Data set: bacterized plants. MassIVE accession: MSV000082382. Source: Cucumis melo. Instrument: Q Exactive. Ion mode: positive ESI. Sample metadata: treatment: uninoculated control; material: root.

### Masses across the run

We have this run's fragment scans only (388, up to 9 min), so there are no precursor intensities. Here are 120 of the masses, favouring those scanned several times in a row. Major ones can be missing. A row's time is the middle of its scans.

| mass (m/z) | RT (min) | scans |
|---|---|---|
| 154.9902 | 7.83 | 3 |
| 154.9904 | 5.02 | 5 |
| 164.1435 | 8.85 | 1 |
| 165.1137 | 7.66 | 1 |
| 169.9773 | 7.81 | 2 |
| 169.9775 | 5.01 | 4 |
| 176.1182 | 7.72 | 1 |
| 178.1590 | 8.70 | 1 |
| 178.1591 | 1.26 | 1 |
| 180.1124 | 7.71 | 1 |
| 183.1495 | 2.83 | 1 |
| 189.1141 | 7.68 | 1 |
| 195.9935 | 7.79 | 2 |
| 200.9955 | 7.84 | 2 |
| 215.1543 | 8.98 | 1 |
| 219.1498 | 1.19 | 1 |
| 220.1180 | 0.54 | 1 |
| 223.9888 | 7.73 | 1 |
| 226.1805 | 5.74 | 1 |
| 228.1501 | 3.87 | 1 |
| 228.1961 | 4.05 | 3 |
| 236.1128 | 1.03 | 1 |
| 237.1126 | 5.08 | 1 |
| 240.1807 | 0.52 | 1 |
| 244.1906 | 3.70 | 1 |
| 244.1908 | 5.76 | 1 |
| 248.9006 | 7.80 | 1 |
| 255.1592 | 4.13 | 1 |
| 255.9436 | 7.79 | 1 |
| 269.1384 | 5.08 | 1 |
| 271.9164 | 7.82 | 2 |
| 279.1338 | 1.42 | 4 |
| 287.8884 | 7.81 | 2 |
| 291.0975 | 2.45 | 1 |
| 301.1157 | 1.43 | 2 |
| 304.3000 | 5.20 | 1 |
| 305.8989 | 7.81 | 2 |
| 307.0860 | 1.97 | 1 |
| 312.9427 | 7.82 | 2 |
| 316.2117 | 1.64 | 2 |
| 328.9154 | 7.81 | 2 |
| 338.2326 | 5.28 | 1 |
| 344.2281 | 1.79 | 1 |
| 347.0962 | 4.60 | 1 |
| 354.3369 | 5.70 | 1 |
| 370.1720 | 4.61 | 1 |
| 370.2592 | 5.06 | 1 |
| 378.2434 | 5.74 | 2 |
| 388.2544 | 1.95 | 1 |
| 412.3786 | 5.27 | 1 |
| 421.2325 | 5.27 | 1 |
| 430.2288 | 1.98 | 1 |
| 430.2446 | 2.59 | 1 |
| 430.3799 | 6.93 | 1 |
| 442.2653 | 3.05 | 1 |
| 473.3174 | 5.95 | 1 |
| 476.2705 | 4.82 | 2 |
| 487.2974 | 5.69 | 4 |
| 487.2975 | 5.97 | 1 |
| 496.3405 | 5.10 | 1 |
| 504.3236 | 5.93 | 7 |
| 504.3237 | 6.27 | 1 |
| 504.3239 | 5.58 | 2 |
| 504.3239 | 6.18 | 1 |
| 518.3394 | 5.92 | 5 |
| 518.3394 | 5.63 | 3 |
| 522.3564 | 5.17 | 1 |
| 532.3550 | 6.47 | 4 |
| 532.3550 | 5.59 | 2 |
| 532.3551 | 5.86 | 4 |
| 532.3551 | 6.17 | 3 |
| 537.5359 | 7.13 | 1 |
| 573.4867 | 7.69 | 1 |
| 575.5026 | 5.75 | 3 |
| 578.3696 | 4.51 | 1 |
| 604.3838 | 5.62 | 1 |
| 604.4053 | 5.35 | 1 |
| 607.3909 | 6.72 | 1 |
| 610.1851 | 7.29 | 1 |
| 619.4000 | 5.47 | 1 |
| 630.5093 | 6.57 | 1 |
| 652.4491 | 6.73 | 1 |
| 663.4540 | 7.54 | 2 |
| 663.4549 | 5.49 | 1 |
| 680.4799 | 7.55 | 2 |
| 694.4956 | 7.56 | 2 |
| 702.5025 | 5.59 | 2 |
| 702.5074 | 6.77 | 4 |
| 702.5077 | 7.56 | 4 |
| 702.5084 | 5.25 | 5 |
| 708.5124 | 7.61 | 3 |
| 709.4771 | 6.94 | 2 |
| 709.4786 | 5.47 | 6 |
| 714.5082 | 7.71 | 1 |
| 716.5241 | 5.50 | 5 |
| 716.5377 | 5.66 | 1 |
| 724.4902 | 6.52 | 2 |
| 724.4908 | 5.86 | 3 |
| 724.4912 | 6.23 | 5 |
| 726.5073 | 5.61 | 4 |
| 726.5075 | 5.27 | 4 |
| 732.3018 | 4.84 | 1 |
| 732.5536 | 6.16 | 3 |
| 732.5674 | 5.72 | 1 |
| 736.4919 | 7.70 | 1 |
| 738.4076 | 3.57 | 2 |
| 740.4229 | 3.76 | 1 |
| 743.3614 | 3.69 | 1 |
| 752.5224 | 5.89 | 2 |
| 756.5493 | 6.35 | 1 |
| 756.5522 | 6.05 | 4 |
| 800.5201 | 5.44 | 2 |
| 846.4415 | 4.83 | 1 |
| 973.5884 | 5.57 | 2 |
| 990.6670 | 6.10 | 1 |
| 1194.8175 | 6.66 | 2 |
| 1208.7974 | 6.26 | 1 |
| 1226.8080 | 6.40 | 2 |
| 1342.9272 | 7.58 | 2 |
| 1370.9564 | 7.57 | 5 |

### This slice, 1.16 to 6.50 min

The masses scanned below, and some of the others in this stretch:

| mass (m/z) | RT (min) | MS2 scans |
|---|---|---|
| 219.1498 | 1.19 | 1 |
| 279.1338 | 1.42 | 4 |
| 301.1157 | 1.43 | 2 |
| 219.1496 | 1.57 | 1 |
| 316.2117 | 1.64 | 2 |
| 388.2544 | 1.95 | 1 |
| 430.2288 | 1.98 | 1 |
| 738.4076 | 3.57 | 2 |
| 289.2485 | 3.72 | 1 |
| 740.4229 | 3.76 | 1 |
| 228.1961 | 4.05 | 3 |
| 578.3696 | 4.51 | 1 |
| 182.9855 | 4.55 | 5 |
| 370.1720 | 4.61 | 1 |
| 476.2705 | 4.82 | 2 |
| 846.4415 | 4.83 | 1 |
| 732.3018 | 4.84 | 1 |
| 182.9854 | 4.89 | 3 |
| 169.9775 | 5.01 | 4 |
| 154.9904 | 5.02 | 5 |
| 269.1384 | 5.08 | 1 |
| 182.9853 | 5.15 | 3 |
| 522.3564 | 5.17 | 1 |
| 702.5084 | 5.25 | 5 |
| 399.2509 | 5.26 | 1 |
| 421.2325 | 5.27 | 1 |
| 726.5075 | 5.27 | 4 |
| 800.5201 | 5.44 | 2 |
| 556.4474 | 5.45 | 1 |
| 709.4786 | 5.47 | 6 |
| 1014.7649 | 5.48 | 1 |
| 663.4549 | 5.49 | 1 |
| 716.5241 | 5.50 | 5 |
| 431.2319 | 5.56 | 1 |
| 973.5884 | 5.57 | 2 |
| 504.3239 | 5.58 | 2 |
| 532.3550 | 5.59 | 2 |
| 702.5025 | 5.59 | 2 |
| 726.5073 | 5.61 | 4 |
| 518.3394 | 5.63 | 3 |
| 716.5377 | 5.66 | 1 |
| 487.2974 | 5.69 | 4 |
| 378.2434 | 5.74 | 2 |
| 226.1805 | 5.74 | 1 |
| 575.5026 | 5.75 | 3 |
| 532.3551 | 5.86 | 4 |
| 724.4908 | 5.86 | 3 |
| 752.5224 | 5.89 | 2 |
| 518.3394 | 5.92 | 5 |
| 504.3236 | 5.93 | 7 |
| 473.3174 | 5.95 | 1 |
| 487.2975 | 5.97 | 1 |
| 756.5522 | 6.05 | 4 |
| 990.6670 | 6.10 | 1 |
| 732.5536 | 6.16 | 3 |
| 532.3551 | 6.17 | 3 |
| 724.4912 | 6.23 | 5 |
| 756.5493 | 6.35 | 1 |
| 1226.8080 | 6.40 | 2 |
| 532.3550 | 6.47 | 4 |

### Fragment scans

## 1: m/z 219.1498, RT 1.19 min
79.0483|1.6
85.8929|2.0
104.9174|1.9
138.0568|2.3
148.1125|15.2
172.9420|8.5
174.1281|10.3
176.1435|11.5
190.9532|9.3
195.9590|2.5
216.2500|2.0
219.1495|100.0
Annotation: Ion formula probably C13H19N2O+. This spectrum alone may not be enough to confirm it. Confidence 0.52.
Peaks:
148.1125: C10H14N+ loss of C3H5NO
174.1281: C12H16N+ loss of CH3NO
176.1435: C12H18N+ loss of HNCO
219.1495: C13H19N2O+ (precursor)

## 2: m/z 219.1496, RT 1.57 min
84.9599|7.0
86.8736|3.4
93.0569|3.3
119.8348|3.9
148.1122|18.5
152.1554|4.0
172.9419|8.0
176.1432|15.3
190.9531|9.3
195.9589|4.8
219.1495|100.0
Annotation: Ion formula probably C13H19N2O+. This scan alone may not settle the call.

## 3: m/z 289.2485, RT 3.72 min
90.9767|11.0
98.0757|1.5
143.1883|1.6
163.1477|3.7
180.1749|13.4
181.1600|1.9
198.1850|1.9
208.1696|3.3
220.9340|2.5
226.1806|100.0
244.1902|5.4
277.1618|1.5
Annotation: Ion formula probably C15H33N2O3+. Confidence 0.50.
Peaks:
180.1749: C12H22N+
226.1806: C13H24NO2+
244.1902: C13H26NO3+ loss of C2H7N

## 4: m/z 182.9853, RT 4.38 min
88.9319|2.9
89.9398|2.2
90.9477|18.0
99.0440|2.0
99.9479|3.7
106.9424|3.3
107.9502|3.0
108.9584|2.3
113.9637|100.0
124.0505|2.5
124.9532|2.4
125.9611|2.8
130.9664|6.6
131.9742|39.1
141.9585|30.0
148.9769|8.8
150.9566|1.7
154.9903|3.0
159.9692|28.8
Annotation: Reads as inorganic or metal-containing ion. Confidence 0.80.

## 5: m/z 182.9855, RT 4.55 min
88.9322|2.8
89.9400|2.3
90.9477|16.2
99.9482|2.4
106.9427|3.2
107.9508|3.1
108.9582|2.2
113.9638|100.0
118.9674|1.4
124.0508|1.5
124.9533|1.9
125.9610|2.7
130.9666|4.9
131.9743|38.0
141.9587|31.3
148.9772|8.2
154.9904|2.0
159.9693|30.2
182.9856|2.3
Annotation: Reads as inorganic or metal-containing ion. Confidence 0.80.

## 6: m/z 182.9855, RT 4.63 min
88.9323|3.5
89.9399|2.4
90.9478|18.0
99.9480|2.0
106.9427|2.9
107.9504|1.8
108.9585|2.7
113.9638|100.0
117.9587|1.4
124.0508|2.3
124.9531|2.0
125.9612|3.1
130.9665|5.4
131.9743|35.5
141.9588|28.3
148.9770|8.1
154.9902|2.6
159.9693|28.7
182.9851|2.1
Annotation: Reads as inorganic or metal-containing ion. Confidence 0.80.

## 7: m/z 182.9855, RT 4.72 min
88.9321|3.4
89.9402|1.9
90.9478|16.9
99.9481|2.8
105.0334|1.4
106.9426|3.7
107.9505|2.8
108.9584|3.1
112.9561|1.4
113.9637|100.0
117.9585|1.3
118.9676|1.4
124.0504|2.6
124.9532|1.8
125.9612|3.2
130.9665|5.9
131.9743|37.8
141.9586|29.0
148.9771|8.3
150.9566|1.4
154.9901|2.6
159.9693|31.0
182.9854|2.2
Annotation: Reads as inorganic or metal-containing ion. Confidence 0.80.

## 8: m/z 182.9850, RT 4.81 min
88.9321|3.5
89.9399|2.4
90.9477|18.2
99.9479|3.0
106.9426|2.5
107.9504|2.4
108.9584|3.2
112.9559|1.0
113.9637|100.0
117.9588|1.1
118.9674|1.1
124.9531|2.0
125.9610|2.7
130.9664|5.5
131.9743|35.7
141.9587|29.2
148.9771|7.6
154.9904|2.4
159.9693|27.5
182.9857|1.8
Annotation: Reads as inorganic or metal-containing ion. Confidence 0.80.

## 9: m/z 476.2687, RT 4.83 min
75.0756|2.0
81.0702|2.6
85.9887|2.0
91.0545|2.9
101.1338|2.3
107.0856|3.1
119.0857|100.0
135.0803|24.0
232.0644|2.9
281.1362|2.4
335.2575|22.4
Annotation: Fragments with one fitting formula: 119.0857 C9H11+. Tentative formulas, best first: C23H42NO7S+, score 0.25.

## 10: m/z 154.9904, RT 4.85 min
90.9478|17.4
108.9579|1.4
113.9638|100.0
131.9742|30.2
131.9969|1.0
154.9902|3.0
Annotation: Reads as inorganic or metal-containing ion. Confidence 0.80.

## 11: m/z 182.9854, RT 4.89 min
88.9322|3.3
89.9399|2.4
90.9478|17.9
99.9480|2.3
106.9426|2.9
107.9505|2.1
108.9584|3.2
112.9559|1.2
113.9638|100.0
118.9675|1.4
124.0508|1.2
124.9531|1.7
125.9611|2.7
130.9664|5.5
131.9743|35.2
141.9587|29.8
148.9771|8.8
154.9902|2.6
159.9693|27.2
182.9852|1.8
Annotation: Reads as inorganic or metal-containing ion. Confidence 0.80.

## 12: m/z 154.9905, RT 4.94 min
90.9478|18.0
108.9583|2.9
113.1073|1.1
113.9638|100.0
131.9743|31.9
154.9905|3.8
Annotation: Reads as inorganic or metal-containing ion. Confidence 0.80.

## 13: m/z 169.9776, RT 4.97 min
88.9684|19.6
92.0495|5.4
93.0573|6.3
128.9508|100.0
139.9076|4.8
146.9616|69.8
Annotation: Reads as inorganic or metal-containing ion. Confidence 0.80.

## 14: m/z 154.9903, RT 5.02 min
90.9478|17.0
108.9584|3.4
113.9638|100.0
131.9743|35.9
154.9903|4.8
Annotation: Reads as inorganic or metal-containing ion. Confidence 0.80.

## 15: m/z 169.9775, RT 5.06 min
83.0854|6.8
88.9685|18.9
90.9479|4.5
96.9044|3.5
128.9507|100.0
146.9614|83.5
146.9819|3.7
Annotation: Reads as inorganic or metal-containing ion. Confidence 0.80.

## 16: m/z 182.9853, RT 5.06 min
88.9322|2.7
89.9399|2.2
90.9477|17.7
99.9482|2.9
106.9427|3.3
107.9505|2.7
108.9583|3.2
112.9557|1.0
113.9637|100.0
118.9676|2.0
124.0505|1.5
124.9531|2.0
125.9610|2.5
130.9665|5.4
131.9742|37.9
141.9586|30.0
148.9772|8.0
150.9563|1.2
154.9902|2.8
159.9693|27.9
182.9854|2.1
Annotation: Reads as inorganic or metal-containing ion. Confidence 0.80.

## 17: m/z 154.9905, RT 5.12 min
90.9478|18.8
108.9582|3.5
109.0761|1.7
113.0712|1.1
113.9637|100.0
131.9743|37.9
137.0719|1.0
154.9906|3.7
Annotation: Reads as inorganic or metal-containing ion. Confidence 0.80.

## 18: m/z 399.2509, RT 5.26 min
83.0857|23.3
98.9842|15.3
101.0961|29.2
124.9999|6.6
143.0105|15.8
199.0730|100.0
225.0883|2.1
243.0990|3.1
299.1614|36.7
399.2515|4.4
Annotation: [M+H]+, C18H39O7P, CCCCOCCOP(=O)(OCCOCCCC)OCCOCCCC, Tri(butoxyethyl)phosphate [level 2].
Peaks:
83.0857: C6H11+
98.9842: H4O4P+
101.0961: C6H13O+ (piece *CCOCCCC)
124.9999: C2H6O4P+
143.0105: C2H8O5P+
199.0730: C6H16O5P+
225.0883: C8H18O5P+
243.0990: C8H20O6P+
299.1614: C12H28O6P+ (piece *OP(=O)(OCCOCCCC)OCCOCCCC)
399.2515: C18H40O7P+ (precursor)

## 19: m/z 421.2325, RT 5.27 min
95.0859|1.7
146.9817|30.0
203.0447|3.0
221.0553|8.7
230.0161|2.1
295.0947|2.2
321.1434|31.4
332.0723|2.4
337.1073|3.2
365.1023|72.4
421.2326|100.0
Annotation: Comes out with scan 18, and the two masses fit one molecule, C18H39O7P, as [M+H]+ there and [M+Na]+ here. The ion is then C18H39NaO7P+.

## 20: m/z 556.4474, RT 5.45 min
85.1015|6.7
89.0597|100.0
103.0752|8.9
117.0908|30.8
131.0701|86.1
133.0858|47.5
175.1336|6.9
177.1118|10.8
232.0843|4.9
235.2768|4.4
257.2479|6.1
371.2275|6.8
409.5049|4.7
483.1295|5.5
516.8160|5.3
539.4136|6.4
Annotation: Fragments with one fitting formula: 89.0597 C4H9O2+, 85.1015 C6H13+.

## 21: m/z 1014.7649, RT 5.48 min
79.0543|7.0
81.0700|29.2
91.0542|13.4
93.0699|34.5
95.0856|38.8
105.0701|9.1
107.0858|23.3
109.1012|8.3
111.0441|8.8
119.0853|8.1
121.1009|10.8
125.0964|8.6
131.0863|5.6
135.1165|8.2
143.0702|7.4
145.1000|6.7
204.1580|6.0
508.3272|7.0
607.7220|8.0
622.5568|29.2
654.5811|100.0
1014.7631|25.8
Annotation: Fragments with one fitting formula: 135.1165 C10H15+, 131.0863 C10H11+, 125.0964 C8H13O+, 121.1009 C9H13+, 119.0853 C9H11+, 109.1012 C8H13+, 107.0858 C8H11+, 105.0701 C8H9+, 95.0856 C7H11+, 93.0699 C7H9+, 91.0542 C7H7+, 81.0700 C6H9+, 79.0543 C6H7+.

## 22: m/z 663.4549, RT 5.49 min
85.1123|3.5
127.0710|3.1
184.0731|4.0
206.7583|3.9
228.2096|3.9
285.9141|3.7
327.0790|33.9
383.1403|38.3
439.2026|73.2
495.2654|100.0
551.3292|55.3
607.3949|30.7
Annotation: [M+H]+ of C42H63O4P, probably Tris(2,4-di-tert-butylphenyl)phosphate, CC(C)(C)c1ccc(OP(=O)(Oc2ccc(C(C)(C)C)cc2C(C)(C)C)Oc2ccc(C(C)(C)C)cc2C(C)(C)C)c(C(C)(C)C)c1. Confidence 0.76. Class: Organic phosphoric acids and derivatives.
Peaks:
383.1403: C22H24O4P+
439.2026: C26H32O4P+
495.2654: C30H40O4P+
551.3292: C34H48O4P+
Structure candidates for C42H63O4P [M+H]+, most likely first:
Tris(2,4-di-tert-butylphenyl)phosphate, CC(C)(C)c1ccc(OP(=O)(Oc2ccc(C(C)(C)C)cc2C(C)(C)C)Oc2ccc(C(C)(C)C)cc2C(C)(C)C)c(C(C)(C)C)c1 0.76
tris(3,5-ditert-butylphenyl) phosphate, CC(C)(C)c1cc(OP(=O)(Oc2cc(C(C)(C)C)cc(C(C)(C)C)c2)Oc2cc(C(C)(C)C)cc(C(C)(C)C)c2)cc(C(C)(C)C)c1 0.04
none of these 0.20

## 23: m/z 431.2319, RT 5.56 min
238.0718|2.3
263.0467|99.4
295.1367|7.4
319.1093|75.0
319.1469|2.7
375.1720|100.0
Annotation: Tentative formulas, best first: C27H31N2O3+, score 0.20.

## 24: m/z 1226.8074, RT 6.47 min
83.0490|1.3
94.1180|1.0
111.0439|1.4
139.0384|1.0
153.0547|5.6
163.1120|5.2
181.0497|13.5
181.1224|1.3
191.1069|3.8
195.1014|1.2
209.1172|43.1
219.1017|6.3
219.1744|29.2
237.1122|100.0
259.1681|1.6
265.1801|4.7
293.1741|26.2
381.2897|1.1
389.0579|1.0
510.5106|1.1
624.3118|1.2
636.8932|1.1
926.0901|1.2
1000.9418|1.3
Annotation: Fragments with one fitting formula: 163.1120 C11H15O+, 153.0547 C8H9O3+.

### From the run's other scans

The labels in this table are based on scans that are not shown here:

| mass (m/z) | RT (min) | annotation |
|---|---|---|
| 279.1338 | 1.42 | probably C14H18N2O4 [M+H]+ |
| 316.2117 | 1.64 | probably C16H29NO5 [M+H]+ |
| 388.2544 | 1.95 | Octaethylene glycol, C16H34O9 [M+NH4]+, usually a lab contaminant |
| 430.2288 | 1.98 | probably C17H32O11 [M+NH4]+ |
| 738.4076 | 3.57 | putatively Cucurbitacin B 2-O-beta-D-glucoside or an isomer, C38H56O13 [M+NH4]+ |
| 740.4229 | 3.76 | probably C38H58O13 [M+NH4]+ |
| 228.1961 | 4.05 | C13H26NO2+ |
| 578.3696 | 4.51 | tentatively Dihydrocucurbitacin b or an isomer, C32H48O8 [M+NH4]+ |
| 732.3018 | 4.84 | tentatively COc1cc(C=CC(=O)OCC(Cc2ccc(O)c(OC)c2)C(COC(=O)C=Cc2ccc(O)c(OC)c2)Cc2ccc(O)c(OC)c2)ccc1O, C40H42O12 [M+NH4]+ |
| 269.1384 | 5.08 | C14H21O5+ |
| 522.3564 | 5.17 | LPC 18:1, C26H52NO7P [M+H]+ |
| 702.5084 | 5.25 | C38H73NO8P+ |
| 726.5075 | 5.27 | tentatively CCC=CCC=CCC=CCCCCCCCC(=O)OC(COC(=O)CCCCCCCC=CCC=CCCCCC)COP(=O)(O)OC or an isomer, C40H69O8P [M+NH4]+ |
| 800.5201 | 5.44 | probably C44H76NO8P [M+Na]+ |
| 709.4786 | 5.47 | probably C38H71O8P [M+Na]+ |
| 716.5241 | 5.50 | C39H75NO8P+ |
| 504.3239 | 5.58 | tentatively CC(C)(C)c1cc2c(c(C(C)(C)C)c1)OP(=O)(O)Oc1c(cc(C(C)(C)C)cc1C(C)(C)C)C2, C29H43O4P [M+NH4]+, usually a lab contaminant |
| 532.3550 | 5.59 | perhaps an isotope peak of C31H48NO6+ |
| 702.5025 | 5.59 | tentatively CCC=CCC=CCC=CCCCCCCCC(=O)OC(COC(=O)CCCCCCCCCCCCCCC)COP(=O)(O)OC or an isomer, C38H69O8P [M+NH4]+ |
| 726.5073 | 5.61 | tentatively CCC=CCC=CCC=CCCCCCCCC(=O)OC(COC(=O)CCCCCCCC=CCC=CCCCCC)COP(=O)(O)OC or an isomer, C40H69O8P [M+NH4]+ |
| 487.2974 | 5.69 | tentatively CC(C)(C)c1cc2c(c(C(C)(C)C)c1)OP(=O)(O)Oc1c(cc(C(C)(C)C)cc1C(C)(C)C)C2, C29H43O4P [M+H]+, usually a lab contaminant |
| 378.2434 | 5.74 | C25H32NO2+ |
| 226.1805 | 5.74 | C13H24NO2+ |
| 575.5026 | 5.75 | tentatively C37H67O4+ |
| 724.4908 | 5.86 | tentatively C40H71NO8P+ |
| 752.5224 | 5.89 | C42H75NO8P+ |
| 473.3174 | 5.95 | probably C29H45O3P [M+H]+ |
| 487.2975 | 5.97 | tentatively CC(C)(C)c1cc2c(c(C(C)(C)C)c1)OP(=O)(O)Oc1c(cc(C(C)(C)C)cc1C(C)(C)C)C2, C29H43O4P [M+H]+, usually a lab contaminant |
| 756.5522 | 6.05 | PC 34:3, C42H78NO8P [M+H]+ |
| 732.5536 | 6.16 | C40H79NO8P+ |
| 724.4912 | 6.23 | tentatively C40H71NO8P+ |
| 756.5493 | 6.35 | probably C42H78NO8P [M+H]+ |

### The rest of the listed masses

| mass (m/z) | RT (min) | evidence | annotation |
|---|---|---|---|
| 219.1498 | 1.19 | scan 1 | tentatively C13H19N2O+ |
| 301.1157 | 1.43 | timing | probably [M+Na]+ of the molecule that gives 279.1338 (C14H18N2O4) |
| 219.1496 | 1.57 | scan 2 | tentatively C13H19N2O+ |
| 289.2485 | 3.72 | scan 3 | tentatively C15H33N2O3+ |
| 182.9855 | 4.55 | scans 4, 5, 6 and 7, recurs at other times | probably an inorganic or metal-containing ion (perhaps background, or a peak's tail) |
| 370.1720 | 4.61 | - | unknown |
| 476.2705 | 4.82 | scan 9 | unknown |
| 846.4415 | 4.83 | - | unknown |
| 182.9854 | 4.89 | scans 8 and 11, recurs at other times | probably an inorganic or metal-containing ion (perhaps background, or a peak's tail) |
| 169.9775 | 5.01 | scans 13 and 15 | probably an inorganic or metal-containing ion |
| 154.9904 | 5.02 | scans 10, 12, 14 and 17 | probably an inorganic or metal-containing ion |
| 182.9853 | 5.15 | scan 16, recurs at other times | probably an inorganic or metal-containing ion (perhaps background, or a peak's tail) |
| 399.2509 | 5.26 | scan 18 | putatively Tri(butoxyethyl)phosphate, C18H39O7P [M+H]+, usually a lab contaminant |
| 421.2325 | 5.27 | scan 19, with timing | probably [M+Na]+ of the molecule that gives 399.2509 (putatively Tri(butoxyethyl)phosphate), usually a lab contaminant |
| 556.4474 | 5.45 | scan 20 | unknown |
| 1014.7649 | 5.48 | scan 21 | unknown |
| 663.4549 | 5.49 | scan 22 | likely Tris(2,4-di-tert-butylphenyl)phosphate, C42H63O4P [M+H]+, usually a lab contaminant |
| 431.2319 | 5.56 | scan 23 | unknown |
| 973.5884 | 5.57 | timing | probably [2M+H]+ of the molecule that gives 504.3239 (C29H43O4P), usually a lab contaminant |
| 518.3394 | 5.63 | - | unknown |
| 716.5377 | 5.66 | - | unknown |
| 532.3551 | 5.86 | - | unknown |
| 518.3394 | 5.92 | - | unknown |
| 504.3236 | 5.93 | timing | probably [M+NH4]+ of the molecule that gives 487.2975 (C29H43O4P), usually a lab contaminant |
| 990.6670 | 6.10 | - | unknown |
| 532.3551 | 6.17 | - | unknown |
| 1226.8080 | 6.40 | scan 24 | unknown |
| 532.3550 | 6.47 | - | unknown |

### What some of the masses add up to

- At 1.42 min, 2 masses probably come from one molecule, C14H18N2O4: 279.1338 [M+H]+ and 301.1157 [M+Na]+.
- At 5.26 min, 2 masses probably come from one molecule, putatively Tri(butoxyethyl)phosphate (C18H39O7P), usually a lab contaminant: 399.2509 [M+H]+ and 421.2325 [M+Na]+.
- At 5.58 min, 2 masses probably come from one molecule, tentatively CC(C)(C)c1cc2c(c(C(C)(C)C)c1)OP(=O)(O)Oc1c(cc(C(C)(C)C)cc1C(C)(C)C)C2 (C29H43O4P), usually a lab contaminant: 504.3239 [M+NH4]+ and 973.5884 [2M+H]+.
- At 5.97 min, 2 masses probably come from one molecule, tentatively CC(C)(C)c1cc2c(c(C(C)(C)C)c1)OP(=O)(O)Oc1c(cc(C(C)(C)C)cc1C(C)(C)C)C2 (C29H43O4P), usually a lab contaminant: 487.2975 [M+H]+ and 504.3236 [M+NH4]+.